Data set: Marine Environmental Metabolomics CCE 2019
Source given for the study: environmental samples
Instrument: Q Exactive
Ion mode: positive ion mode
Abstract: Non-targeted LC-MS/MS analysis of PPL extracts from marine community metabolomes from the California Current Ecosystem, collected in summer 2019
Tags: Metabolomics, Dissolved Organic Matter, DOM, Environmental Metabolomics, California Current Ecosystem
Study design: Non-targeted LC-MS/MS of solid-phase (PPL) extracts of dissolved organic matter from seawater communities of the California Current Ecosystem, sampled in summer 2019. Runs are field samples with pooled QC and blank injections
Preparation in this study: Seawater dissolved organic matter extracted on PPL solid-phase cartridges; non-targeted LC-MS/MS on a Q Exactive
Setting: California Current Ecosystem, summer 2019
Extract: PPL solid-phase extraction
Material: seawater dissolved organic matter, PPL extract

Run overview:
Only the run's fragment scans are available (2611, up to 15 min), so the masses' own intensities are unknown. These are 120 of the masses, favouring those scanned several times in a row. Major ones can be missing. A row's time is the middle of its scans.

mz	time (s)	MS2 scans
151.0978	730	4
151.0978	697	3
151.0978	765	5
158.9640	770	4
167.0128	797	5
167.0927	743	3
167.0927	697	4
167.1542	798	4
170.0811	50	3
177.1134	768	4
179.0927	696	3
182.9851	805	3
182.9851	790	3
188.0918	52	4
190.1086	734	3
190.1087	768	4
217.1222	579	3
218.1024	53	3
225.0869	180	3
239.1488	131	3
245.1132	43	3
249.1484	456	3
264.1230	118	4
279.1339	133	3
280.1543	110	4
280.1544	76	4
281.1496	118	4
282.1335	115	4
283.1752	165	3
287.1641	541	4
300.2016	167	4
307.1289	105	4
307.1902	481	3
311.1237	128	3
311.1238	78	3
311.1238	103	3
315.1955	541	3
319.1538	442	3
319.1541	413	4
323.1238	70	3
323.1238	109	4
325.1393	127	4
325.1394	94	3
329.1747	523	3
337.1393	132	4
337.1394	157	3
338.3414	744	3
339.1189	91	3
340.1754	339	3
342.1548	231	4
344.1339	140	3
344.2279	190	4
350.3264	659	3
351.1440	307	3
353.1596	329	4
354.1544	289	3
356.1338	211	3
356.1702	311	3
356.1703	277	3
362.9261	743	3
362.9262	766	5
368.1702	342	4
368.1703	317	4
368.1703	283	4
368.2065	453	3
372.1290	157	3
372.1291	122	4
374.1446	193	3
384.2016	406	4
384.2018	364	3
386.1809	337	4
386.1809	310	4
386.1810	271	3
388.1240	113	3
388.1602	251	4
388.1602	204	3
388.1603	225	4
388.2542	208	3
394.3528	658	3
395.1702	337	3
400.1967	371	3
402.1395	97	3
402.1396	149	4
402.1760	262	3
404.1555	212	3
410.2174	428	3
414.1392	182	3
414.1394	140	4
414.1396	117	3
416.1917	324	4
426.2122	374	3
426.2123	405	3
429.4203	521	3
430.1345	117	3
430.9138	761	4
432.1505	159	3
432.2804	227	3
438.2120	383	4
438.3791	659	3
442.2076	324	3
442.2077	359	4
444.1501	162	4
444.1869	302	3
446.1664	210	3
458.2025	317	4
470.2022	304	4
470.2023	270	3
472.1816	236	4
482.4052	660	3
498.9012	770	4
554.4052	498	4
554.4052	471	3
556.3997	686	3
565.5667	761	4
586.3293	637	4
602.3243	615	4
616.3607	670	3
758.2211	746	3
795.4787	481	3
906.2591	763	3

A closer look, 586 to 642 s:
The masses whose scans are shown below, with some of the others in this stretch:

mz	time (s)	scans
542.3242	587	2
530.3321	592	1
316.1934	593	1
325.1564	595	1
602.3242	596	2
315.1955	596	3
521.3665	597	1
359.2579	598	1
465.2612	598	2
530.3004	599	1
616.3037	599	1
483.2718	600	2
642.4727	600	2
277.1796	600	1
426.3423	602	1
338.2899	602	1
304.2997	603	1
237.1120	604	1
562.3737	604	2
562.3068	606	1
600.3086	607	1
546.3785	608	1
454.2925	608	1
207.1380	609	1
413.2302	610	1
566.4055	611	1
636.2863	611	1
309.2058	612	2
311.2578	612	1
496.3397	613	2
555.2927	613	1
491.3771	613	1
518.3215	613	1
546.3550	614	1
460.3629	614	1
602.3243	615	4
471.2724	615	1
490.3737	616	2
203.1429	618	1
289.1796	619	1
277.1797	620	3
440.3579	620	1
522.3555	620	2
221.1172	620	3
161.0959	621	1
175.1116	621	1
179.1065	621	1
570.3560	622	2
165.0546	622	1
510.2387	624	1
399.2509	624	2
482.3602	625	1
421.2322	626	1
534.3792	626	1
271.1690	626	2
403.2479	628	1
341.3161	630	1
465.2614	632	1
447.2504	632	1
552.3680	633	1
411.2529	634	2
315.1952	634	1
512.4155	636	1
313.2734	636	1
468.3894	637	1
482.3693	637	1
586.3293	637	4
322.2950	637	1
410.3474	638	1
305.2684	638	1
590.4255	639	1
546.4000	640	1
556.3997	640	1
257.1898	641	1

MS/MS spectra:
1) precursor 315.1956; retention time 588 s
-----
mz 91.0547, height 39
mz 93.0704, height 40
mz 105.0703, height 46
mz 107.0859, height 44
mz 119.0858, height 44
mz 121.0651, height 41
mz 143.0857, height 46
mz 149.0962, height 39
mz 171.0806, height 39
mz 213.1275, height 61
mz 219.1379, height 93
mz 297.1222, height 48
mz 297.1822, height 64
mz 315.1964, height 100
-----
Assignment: Ion formula C20H27O3+; adduct and structure open.
Peak assignments: m/z 315.1964 C20H27O3+ (precursor) | m/z 219.1379 C14H19O2+ (loss of C6H8O) | m/z 213.1275 C15H17O+ (loss of C5H10O2) | m/z 171.0806 C12H11O+ (loss of C8H16O2) | m/z 149.0962 C10H13O+ (loss of C10H14O2) | m/z 143.0857 C11H11+ (loss of C9H16O3) | m/z 121.0651 C8H9O+ (loss of C12H18O2) | m/z 119.0858 C9H11+ (loss of C11H16O3) | m/z 107.0859 C8H11+ | m/z 105.0703 C8H9+ | m/z 93.0704 C7H9+ | m/z 91.0547 C7H7+

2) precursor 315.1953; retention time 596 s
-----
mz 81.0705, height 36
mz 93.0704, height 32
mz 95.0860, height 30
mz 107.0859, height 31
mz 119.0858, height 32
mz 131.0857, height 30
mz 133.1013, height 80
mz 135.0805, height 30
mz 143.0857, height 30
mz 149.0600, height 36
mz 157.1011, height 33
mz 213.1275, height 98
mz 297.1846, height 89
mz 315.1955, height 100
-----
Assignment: Ion formula C20H27O3+; adduct and structure open.
Peak assignments: m/z 315.1955 C20H27O3+ (precursor) | m/z 213.1275 C15H17O+ (loss of C5H10O2) | m/z 157.1011 C12H13+ (loss of C8H14O3) | m/z 149.0600 C9H9O2+ (loss of C11H18O) | m/z 143.0857 C11H11+ (loss of C9H16O3) | m/z 135.0805 C9H11O+ (loss of C11H16O2) | m/z 131.0857 C10H11+ (loss of C10H16O3) | m/z 119.0858 C9H11+ (loss of C11H16O3) | m/z 107.0859 C8H11+ | m/z 95.0860 C7H11+ | m/z 93.0704 C7H9+ | m/z 81.0705 C6H9+

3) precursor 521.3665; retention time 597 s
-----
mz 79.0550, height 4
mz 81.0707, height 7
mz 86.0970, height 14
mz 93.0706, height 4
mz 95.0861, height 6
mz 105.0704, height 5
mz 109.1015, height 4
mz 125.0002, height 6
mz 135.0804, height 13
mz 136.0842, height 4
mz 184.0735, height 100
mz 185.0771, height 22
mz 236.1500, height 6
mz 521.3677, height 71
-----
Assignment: Low-mass fragments fit 135.0804 C9H11O+, 95.0861 C7H11+, 86.0970 C5H12N+.

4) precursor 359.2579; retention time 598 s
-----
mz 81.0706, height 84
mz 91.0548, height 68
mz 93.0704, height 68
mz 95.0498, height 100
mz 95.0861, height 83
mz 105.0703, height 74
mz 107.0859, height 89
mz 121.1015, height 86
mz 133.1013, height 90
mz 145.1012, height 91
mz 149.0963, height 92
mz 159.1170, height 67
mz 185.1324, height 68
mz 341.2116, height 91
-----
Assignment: A weak lead: FA 22:6;O methyl ester, C23H34O3, [M+H]+.
Peak assignments: m/z 185.1324 C14H17+ (loss of C9H18O3) | m/z 159.1170 C12H15+ | m/z 149.0963 C10H13O+ | m/z 121.1015 C9H13+ | m/z 107.0859 C8H11+ | m/z 105.0703 C8H9+ | m/z 95.0861 C7H11+ | m/z 95.0498 C6H7O+ | m/z 93.0704 C7H9+ | m/z 91.0548 C7H7+ | m/z 81.0706 C6H9+

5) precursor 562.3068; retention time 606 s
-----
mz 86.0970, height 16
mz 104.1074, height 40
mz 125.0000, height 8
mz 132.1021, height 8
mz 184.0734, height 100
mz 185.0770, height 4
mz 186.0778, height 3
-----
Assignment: Low-mass fragments fit 132.1021 C6H14NO2+, 104.1074 C5H14NO+, 86.0970 C5H12N+.

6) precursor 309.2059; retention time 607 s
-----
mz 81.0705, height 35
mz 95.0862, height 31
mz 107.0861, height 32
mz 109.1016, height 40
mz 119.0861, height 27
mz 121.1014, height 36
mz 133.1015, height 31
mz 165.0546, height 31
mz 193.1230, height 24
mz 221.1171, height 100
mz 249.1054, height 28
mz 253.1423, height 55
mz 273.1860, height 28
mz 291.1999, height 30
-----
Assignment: Ion formula C18H29O4+; adduct and structure open.
Peak assignments: m/z 273.1860 C18H25O2+ (loss of 2 H2O) | m/z 221.1171 C13H17O3+ (loss of C5H12O) | m/z 193.1230 C12H17O2+ (loss of C6H12O2) | m/z 165.0546 C9H9O3+ (loss of C9H20O) | m/z 121.1014 C9H13+ (loss of C9H16O4) | m/z 119.0861 C9H11+ (loss of C9H18O4) | m/z 109.1016 C8H13+ | m/z 107.0861 C8H11+ | m/z 95.0862 C7H11+ | m/z 81.0705 C6H9+

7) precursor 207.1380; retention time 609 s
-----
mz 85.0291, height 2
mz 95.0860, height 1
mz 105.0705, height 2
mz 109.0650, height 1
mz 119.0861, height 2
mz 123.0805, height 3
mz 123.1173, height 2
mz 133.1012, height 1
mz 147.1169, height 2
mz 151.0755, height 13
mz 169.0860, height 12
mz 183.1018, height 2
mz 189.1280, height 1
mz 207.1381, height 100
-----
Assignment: Ion formula C13H19O2+; adduct and structure open.
Peak assignments: m/z 207.1381 C13H19O2+ (precursor) | m/z 189.1280 C13H17O+ (loss of H2O) | m/z 151.0755 C9H11O2+ (loss of C4H8) | m/z 147.1169 C11H15+ (loss of C2H4O2) | m/z 123.1173 C9H15+ (loss of C4H4O2) | m/z 123.0805 C8H11O+ (loss of C5H8O) | m/z 119.0861 C9H11+ (loss of C4H8O2) | m/z 109.0650 C7H9O+ (loss of C6H10O) | m/z 105.0705 C8H9+ (loss of C5H10O2) | m/z 95.0860 C7H11+ (loss of C6H8O2) | m/z 85.0291 C4H5O2+ (loss of C9H14)

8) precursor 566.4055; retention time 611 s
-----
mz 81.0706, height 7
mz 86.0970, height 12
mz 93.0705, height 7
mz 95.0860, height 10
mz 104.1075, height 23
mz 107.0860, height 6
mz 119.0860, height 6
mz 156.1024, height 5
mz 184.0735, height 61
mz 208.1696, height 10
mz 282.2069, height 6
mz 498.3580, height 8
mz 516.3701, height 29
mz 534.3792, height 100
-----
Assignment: Low-mass fragments fit 156.1024 C8H14NO2+, 119.0860 C9H11+, 107.0860 C8H11+, 104.1075 C5H14NO+, 95.0860 C7H11+, 93.0705 C7H9+, 86.0970 C5H12N+, 81.0706 C6H9+.

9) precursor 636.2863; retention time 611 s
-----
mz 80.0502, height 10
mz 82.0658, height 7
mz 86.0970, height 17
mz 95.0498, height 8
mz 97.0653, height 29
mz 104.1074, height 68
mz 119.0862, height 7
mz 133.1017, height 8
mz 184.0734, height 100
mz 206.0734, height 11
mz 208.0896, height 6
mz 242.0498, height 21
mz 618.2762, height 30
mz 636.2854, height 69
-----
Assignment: Tentative formulas, best first: C32H48NO8P2+, score 0.88. Top candidate: [M+H]+ of C32H47NO8P2. Under C32H48NO8P2+: fragments: 618.2762 C32H46NO7P2+, 184.0734 C5H15NO4P+, 119.0862 C9H11+, 104.1074 C5H14NO+, 97.0653 C6H9O+, 95.0498 C6H7O+, 86.0970 C5H12N+, 82.0658 C5H8N+, 80.0502 C5H6N+.

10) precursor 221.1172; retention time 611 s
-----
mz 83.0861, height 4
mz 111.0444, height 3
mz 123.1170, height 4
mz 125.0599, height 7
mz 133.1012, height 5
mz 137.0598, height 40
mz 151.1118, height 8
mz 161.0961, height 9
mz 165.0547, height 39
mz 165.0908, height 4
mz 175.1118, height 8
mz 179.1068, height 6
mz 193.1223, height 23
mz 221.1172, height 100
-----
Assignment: Ion formula C13H17O3+; adduct and structure open.
Peak assignments: m/z 221.1172 C13H17O3+ (precursor) | m/z 193.1223 C12H17O2+ (loss of CO) | m/z 179.1068 C11H15O2+ (loss of C2H2O) | m/z 175.1118 C12H15O+ (loss of CH2O2) | m/z 165.0908 C10H13O2+ (loss of C3H4O) | m/z 165.0547 C9H9O3+ (loss of C4H8) | m/z 161.0961 C11H13O+ (loss of C2H4O2) | m/z 151.1118 C10H15O+ (loss of C3H2O2) | m/z 137.0598 C8H9O2+ (loss of C5H8O) | m/z 125.0599 C7H9O2+ (loss of C6H8O) | m/z 123.1170 C9H15+ (loss of C4H2O3) | m/z 111.0444 C6H7O2+ (loss of C7H10O) | m/z 83.0861 C6H11+ (loss of C7H6O3)

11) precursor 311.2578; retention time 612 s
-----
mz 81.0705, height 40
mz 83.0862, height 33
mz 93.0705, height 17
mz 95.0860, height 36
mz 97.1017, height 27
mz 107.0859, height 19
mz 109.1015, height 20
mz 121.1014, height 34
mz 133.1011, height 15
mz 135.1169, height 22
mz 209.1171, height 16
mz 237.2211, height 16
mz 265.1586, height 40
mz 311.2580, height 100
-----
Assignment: Ion formula C19H35O3+; adduct and structure open.
Peak assignments: m/z 311.2580 C19H35O3+ (precursor) | m/z 237.2211 C16H29O+ (loss of C3H6O2) | m/z 135.1169 C10H15+ (loss of C9H20O3) | m/z 121.1014 C9H13+ (loss of C10H22O3) | m/z 109.1015 C8H13+ | m/z 107.0859 C8H11+ | m/z 97.1017 C7H13+ | m/z 95.0860 C7H11+ | m/z 93.0705 C7H9+ | m/z 83.0862 C6H11+ | m/z 81.0705 C6H9+

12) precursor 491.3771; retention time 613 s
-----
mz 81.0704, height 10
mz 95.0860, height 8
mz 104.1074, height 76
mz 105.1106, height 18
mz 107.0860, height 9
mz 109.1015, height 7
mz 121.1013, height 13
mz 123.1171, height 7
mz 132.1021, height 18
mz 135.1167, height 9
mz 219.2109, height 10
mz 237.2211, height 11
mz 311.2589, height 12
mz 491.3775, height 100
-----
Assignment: [M+H]+ of C26H51NO7; probably LDGCC 16:0, CCCCCCCCCCCCCCCC(=O)OCC(O)COC(OCC[N+](C)(C)C)C(=O)[O-] or a near isomer. What was isolated is the M+1 isotope of that ion.

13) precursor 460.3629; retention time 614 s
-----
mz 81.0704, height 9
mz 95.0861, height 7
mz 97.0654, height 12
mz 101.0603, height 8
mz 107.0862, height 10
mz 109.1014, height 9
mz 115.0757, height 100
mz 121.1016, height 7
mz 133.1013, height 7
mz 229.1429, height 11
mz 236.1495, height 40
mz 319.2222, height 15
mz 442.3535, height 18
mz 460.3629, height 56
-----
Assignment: [M+H]+ of LDGTS 15:0, C25H49NO6 (rule-based lipid annotation).
Peak assignments: m/z 460.3629 C25H50NO6+ (precursor) | m/z 442.3535 C25H48NO5+ (loss of H2O) | m/z 236.1495 C10H22NO5+ | m/z 121.1016 C9H13+ | m/z 115.0757 C6H11O2+ | m/z 109.1014 C8H13+ | m/z 107.0862 C8H11+ | m/z 101.0603 C5H9O2+ | m/z 97.0654 C6H9O+ | m/z 95.0861 C7H11+ | m/z 81.0704 C6H9+

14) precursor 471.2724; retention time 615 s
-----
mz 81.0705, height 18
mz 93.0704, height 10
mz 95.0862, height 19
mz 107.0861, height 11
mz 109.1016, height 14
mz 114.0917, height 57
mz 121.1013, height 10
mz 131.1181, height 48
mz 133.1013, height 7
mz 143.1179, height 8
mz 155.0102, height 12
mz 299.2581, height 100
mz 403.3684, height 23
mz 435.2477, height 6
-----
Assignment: Low-mass fragments fit 131.1181 C6H15N2O+, 121.1013 C9H13+, 114.0917 C6H12NO+, 109.1016 C8H13+, 107.0861 C8H11+, 95.0862 C7H11+, 93.0704 C7H9+, 81.0705 C6H9+.

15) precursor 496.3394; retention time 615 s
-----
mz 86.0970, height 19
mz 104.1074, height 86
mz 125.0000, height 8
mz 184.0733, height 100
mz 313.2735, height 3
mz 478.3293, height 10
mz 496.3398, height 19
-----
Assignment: lysophosphatidylcholine; LPC 16:0; C24H50NO7P; [M+H]+.
Peak assignments: m/z 496.3398 C24H51NO7P+ (precursor) | m/z 184.0733 C5H15NO4P+ | m/z 125.0000 C2H6O4P+ | m/z 104.1074 C5H14NO+ | m/z 86.0970 C5H12N+

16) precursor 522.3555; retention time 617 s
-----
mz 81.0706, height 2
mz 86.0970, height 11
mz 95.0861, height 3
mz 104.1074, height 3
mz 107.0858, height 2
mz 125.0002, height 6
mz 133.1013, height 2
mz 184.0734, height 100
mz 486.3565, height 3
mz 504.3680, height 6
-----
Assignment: LPC 18:1, C26H52NO7P, [M+H]+; lysophosphatidylcholine by its class-specific fragments.
Peak assignments: m/z 184.0734 C5H15NO4P+ | m/z 125.0002 C2H6O4P+ | m/z 86.0970 C5H12N+

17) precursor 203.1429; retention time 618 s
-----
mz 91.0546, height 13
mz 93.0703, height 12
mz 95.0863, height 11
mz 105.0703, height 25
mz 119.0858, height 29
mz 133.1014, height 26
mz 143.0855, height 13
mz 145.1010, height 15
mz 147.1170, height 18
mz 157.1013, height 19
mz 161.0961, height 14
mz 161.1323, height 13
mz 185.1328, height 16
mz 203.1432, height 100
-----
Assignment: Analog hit: 3-(2-methylpropyl)-3a,4,5,6-tetrahydro-2-benzofuran-1(3h)-one | CC(C)CC1OC(=O)C2=CCCCC21 | [M+H-H2O]+ | delta +26.0157 | +C2H2. That gives C14H19O+. Probably C2H2 more (two carbons and a double bond); the site is not known. Treat the relationship as a lead only.
Peak assignments: m/z 203.1432 C14H19O+ (precursor) | m/z 185.1328 C14H17+ (loss of H2O) | m/z 161.1323 C12H17+ (loss of C2H2O) | m/z 161.0961 C11H13O+ (loss of C3H6) | m/z 157.1013 C12H13+ (loss of C2H6O) | m/z 147.1170 C11H15+ (loss of C3H4O) | m/z 143.0855 C11H11+ (loss of C3H8O) | m/z 119.0858 C9H11+ (loss of C5H8O) | m/z 105.0703 C8H9+ (loss of C6H10O) | m/z 95.0863 C7H11+ (loss of C7H8O) | m/z 93.0703 C7H9+ (loss of C7H10O) | m/z 91.0546 C7H7+ (loss of C7H12O)

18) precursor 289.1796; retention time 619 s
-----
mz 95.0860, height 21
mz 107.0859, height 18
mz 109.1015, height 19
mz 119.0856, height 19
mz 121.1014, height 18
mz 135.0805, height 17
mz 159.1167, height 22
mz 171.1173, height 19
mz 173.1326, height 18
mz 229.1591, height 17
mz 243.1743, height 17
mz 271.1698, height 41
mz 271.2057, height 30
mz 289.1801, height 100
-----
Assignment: Ion formula C18H25O3+; adduct and structure open.
Peak assignments: m/z 289.1801 C18H25O3+ (precursor) | m/z 271.1698 C18H23O2+ (loss of H2O) | m/z 243.1743 C17H23O+ (loss of CH2O2) | m/z 229.1591 C16H21O+ (loss of C2H4O2) | m/z 173.1326 C13H17+ (loss of C5H8O3) | m/z 171.1173 C13H15+ (loss of C5H10O3) | m/z 159.1167 C12H15+ (loss of C6H10O3) | m/z 135.0805 C9H11O+ (loss of C9H14O2) | m/z 121.1014 C9H13+ (loss of C9H12O3) | m/z 119.0856 C9H11+ (loss of C9H14O3) | m/z 109.1015 C8H13+ (loss of C10H12O3) | m/z 107.0859 C8H11+ (loss of C10H14O3) | m/z 95.0860 C7H11+ (loss of C11H14O3)

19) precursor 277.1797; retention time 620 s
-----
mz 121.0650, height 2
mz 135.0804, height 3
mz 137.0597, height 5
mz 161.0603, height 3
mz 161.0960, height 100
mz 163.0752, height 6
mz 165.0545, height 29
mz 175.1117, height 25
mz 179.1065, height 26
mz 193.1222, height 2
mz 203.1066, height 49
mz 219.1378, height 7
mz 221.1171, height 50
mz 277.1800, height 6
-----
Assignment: Ion formula C17H25O3+; adduct and structure open.
Peak assignments: m/z 277.1800 C17H25O3+ (precursor) | m/z 221.1171 C13H17O3+ (loss of C4H8) | m/z 219.1378 C14H19O2+ (loss of C3H6O) | m/z 203.1066 C13H15O2+ (loss of C4H10O) | m/z 179.1065 C11H15O2+ (loss of C6H10O) | m/z 175.1117 C12H15O+ (loss of C5H10O2) | m/z 165.0545 C9H9O3+ (loss of C8H16) | m/z 163.0752 C10H11O2+ (loss of C7H14O) | m/z 161.0960 C11H13O+ (loss of C6H12O2) | m/z 137.0597 C8H9O2+ (loss of C9H16O)
Candidates for C17H24O3 [M+H]+, with the chance of each: CC(C)(C)C1=CC(=CC(=O)CO)C=C(C(C)(C)C)C1=O 0.10 | something else 0.90

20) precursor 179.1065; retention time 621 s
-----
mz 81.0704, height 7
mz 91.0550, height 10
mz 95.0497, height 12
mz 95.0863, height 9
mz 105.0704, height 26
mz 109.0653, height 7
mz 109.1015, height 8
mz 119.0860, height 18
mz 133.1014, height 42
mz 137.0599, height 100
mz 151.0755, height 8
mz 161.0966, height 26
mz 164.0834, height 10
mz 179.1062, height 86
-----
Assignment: Ion formula C11H15O2+; adduct and structure open.
Peak assignments: m/z 179.1062 C11H15O2+ (precursor) | m/z 164.0834 C10H12O2+• | m/z 161.0966 C11H13O+ (loss of H2O) | m/z 151.0755 C9H11O2+ (loss of C2H4) | m/z 137.0599 C8H9O2+ (loss of C3H6) | m/z 119.0860 C9H11+ (loss of C2H4O2) | m/z 109.1015 C8H13+ (loss of C3H2O2) | m/z 109.0653 C7H9O+ (loss of C4H6O) | m/z 105.0704 C8H9+ (loss of C3H6O2) | m/z 95.0863 C7H11+ (loss of C4H4O2) | m/z 95.0497 C6H7O+ (loss of C5H8O) | m/z 91.0550 C7H7+ (loss of C4H8O2) | m/z 81.0704 C6H9+ (loss of C5H6O2)

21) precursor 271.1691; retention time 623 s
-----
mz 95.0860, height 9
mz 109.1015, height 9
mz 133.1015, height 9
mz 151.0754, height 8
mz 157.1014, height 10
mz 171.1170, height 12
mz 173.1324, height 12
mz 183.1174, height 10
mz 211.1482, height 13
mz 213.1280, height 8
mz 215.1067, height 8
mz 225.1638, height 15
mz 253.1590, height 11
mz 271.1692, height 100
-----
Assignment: Ion formula C18H23O2+; adduct and structure open.
Peak assignments: m/z 271.1692 C18H23O2+ (precursor) | m/z 253.1590 C18H21O+ (loss of H2O) | m/z 225.1638 C17H21+ (loss of CH2O2) | m/z 215.1067 C14H15O2+ (loss of C4H8) | m/z 213.1280 C15H17O+ (loss of C3H6O) | m/z 211.1482 C16H19+ (loss of C2H4O2) | m/z 183.1174 C14H15+ (loss of C4H8O2) | m/z 173.1324 C13H17+ (loss of C5H6O2) | m/z 171.1170 C13H15+ (loss of C5H8O2) | m/z 157.1014 C12H13+ (loss of C6H10O2) | m/z 151.0754 C9H11O2+ (loss of C9H12) | m/z 109.1015 C8H13+ (loss of C10H10O2) | m/z 95.0860 C7H11+ (loss of C11H12O2)

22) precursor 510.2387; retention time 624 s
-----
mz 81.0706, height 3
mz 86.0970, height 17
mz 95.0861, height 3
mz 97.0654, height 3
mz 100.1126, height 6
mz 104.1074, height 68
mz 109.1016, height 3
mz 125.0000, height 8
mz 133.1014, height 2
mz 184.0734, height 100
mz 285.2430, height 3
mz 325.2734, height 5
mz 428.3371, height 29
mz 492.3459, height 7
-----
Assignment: Low-mass fragments fit 104.1074 C5H14NO+, 100.1126 C6H14N+, 86.0970 C5H12N+.

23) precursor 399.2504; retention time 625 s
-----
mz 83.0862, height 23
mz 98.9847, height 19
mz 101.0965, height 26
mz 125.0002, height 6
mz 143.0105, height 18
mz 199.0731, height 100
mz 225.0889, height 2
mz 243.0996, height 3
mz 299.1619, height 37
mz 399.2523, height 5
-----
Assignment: Level 2: Tri(butoxyethyl)phosphate | C18H39O7P | [M+H]+ | CCCCOCCOP(=O)(OCCOCCCC)OCCOCCCC.
Peak assignments: m/z 399.2523 C18H40O7P+ (precursor) | m/z 299.1619 C12H28O6P+ (*OP(=O)(OCCOCCCC)OCCOCCCC) | m/z 243.0996 C8H20O6P+ (loss of C10H20O) | m/z 225.0889 C8H18O5P+ (loss of C10H22O2) | m/z 199.0731 C6H16O5P+ | m/z 143.0105 C2H8O5P+ | m/z 125.0002 C2H6O4P+ | m/z 101.0965 C6H13O+ (*CCOCCCC) | m/z 98.9847 H4O4P+ | m/z 83.0862 C6H11+

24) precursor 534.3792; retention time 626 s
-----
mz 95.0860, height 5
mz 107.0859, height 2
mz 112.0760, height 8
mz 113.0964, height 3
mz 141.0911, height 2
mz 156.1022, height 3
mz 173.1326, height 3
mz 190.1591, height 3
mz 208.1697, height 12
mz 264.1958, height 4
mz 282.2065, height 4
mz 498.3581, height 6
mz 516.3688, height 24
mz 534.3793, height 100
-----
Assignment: Ion formula C31H52NO6+; adduct and structure open.
Peak assignments: m/z 534.3793 C31H52NO6+ (precursor) | m/z 516.3688 C31H50NO5+ (loss of H2O) | m/z 498.3581 C31H48NO4+ (loss of 2 H2O) | m/z 282.2065 C16H28NO3+ | m/z 264.1958 C16H26NO2+ | m/z 208.1697 C13H22NO+ | m/z 190.1591 C13H20N+ | m/z 173.1326 C13H17+ | m/z 156.1022 C8H14NO2+ | m/z 141.0911 C8H13O2+ | m/z 113.0964 C7H13O+ | m/z 112.0760 C6H10NO+ | m/z 107.0859 C8H11+ | m/z 95.0860 C7H11+

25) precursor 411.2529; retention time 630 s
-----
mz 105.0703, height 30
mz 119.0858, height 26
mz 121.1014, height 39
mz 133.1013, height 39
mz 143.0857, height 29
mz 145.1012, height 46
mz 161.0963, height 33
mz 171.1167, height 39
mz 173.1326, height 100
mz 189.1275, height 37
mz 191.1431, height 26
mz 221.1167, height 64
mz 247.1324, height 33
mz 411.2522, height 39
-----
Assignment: Ion formula C26H35O4+; adduct and structure open.
Peak assignments: m/z 411.2522 C26H35O4+ (precursor) | m/z 191.1431 C13H19O+ | m/z 189.1275 C13H17O+ | m/z 173.1326 C13H17+ | m/z 171.1167 C13H15+ | m/z 161.0963 C11H13O+ | m/z 143.0857 C11H11+ | m/z 121.1014 C9H13+ | m/z 119.0858 C9H11+ | m/z 105.0703 C8H9+

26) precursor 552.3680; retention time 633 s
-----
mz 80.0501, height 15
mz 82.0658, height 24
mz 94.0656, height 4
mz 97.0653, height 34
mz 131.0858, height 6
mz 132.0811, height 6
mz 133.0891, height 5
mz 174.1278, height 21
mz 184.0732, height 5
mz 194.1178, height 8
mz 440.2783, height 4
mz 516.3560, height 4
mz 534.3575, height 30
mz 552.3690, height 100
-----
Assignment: Ion formula C34H50NO5+; adduct and structure open.
Peak assignments: m/z 552.3690 C34H50NO5+ (precursor) | m/z 194.1178 C11H16NO2+ | m/z 174.1278 C12H16N+ | m/z 132.0811 C9H10N+ | m/z 131.0858 C10H11+ | m/z 97.0653 C6H9O+ | m/z 94.0656 C6H8N+ | m/z 82.0658 C5H8N+ | m/z 80.0501 C5H6N+

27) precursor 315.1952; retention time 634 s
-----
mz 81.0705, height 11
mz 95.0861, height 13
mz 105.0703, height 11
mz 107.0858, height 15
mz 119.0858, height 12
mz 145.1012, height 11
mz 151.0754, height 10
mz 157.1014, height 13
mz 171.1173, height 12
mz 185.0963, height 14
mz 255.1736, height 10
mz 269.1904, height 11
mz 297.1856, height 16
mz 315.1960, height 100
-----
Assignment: Ion formula C20H27O3+; adduct and structure open.
Peak assignments: m/z 315.1960 C20H27O3+ (precursor) | m/z 297.1856 C20H25O2+ (loss of H2O) | m/z 269.1904 C19H25O+ (loss of CH2O2) | m/z 185.0963 C13H13O+ (loss of C7H14O2) | m/z 171.1173 C13H15+ (loss of C7H12O3) | m/z 157.1014 C12H13+ (loss of C8H14O3) | m/z 151.0754 C9H11O2+ (loss of C11H16O) | m/z 119.0858 C9H11+ (loss of C11H16O3) | m/z 107.0858 C8H11+ | m/z 105.0703 C8H9+ | m/z 95.0861 C7H11+ | m/z 81.0705 C6H9+

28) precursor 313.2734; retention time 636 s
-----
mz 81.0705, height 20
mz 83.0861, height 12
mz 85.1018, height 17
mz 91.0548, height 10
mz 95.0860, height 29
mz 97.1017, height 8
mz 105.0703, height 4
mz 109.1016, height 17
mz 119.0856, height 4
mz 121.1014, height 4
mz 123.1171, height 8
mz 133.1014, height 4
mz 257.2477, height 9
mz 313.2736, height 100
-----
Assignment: Ion formula C19H37O3+; adduct and structure open.
Peak assignments: m/z 313.2736 C19H37O3+ (precursor) | m/z 257.2477 C16H33O2+ (loss of C3H4O) | m/z 123.1171 C9H15+ (loss of C10H22O3) | m/z 121.1014 C9H13+ | m/z 119.0856 C9H11+ | m/z 109.1016 C8H13+ | m/z 105.0703 C8H9+ | m/z 97.1017 C7H13+ | m/z 95.0860 C7H11+ | m/z 91.0548 C7H7+ | m/z 85.1018 C6H13+ | m/z 83.0861 C6H11+ | m/z 81.0705 C6H9+

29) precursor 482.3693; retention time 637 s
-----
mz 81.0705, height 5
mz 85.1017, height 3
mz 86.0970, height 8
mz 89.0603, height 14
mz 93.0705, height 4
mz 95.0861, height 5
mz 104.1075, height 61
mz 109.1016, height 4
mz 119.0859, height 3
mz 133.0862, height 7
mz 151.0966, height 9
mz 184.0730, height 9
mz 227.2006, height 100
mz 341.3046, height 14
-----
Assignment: Ion formula C24H52NO8+; adduct and structure open.
Peak assignments: m/z 227.2006 C14H27O2+ | m/z 151.0966 C6H15O4+ | m/z 109.1016 C8H13+ | m/z 95.0861 C7H11+ | m/z 89.0603 C4H9O2+ | m/z 81.0705 C6H9+

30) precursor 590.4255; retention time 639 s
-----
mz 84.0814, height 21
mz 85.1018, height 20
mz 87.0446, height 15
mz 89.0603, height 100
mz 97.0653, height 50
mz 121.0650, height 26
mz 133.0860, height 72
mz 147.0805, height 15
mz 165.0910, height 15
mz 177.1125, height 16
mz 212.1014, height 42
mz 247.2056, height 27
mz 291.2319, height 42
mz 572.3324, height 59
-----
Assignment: Ion formula C31H60NO9+; adduct and structure open.
Peak assignments: m/z 291.2319 C19H31O2+ | m/z 247.2056 C17H27O+ | m/z 165.0910 C10H13O2+ | m/z 147.0805 C10H11O+ | m/z 121.0650 C8H9O+ | m/z 97.0653 C6H9O+ | m/z 87.0446 C4H7O2+ | m/z 85.1018 C6H13+

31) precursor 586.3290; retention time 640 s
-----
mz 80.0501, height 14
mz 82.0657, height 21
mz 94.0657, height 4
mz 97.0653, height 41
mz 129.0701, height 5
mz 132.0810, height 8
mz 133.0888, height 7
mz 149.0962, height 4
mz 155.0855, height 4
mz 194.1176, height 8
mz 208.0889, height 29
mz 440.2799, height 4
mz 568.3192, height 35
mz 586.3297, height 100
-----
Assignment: Level 4: C33H49NO6P+.
Peak assignments: m/z 586.3297 C33H49NO6P+ (precursor) | m/z 568.3192 C33H47NO5P+ (loss of H2O) | m/z 194.1176 C11H16NO2+ | m/z 155.0855 C12H11+ | m/z 149.0962 C10H13O+ | m/z 132.0810 C9H10N+ | m/z 129.0701 C10H9+ | m/z 97.0653 C6H9O+ | m/z 94.0657 C6H8N+ | m/z 82.0657 C5H8N+ | m/z 80.0501 C5H6N+

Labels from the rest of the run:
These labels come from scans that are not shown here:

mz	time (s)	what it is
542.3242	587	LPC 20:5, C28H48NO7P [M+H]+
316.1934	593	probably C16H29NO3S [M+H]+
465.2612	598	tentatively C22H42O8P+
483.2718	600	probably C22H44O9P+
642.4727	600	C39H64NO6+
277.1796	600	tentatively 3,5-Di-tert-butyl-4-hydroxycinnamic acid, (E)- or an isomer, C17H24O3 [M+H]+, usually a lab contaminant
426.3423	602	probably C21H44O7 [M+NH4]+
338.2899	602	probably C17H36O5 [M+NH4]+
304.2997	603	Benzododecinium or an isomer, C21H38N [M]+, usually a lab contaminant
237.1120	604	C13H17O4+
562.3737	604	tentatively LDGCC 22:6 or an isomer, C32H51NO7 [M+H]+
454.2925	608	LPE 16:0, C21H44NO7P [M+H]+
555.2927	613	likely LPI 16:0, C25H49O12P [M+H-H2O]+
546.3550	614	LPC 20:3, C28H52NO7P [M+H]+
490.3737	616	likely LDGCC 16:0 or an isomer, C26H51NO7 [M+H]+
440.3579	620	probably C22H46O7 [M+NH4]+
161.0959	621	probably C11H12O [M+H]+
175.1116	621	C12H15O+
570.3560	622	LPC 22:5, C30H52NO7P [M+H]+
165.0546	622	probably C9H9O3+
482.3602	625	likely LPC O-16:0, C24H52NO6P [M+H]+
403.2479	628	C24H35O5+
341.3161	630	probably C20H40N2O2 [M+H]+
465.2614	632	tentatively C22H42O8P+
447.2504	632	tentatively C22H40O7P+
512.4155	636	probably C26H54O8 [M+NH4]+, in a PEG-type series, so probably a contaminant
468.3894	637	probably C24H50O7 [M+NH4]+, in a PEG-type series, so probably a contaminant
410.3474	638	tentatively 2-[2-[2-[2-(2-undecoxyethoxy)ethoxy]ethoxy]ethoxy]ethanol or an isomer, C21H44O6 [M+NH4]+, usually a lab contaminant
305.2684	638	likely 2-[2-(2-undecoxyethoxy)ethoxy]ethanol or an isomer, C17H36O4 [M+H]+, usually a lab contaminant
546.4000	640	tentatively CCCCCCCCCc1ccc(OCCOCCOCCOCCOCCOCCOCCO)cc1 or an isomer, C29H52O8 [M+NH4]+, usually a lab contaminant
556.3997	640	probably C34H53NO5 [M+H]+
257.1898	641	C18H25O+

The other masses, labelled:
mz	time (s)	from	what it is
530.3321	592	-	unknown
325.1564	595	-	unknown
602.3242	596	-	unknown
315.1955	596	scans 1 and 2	C20H27O3+
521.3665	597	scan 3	unknown
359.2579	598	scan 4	tentatively FA 22:6;O methyl ester, C23H34O3 [M+H]+
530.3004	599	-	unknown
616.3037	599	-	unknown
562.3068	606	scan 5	unknown
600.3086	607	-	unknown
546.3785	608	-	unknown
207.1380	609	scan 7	C13H19O2+
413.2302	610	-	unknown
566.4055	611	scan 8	unknown
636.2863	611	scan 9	unknown
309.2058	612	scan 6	C18H29O4+
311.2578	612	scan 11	C19H35O3+
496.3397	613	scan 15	LPC 16:0, C24H50NO7P [M+H]+
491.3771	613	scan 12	perhaps an isotope peak of C26H52NO7+
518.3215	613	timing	probably [M+Na]+ of the molecule that gives 496.3397 (LPC 16:0)
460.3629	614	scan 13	LDGTS 15:0, C25H49NO6 [M+H]+
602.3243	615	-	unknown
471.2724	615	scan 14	unknown
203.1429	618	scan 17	C14H19O+
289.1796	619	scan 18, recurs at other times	C18H25O3+ (perhaps background, or a peak's tail)
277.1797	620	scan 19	C17H25O3+
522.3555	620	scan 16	LPC 18:1, C26H52NO7P [M+H]+
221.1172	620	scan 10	C13H17O3+
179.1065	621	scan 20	C11H15O2+
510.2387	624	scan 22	unknown
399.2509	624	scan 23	putatively Tri(butoxyethyl)phosphate, C18H39O7P [M+H]+, usually a lab contaminant
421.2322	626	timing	probably [M+Na]+ of the molecule that gives 399.2509 (putatively Tri(butoxyethyl)phosphate), usually a lab contaminant
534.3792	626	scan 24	C31H52NO6+
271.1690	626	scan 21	C18H23O2+
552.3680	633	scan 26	C34H50NO5+
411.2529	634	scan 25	C26H35O4+
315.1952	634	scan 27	C20H27O3+
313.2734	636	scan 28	C19H37O3+
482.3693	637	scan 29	C24H52NO8+
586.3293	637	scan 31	C33H49NO6P+
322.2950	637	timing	probably [M+NH4]+ of the molecule that gives 305.2684 (likely 2-[2-(2-undecoxyethoxy)ethoxy]ethanol or an isomer), usually a lab contaminant
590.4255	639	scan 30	C31H60NO9+, in a PEG-type series, so probably a contaminant

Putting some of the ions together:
- At 613 s, 2 masses probably come from one molecule, LPC 16:0 (C24H50NO7P): 496.3397 [M+H]+ and 518.3215 [M+Na]+.
- At 624 s, 2 masses probably come from one molecule, putatively Tri(butoxyethyl)phosphate (C18H39O7P), usually a lab contaminant: 399.2509 [M+H]+ and 421.2322 [M+Na]+.
- At 638 s, 2 masses probably come from one molecule, likely 2-[2-(2-undecoxyethoxy)ethoxy]ethanol or an isomer (C17H36O4), usually a lab contaminant: 305.2684 [M+H]+ and 322.2950 [M+NH4]+.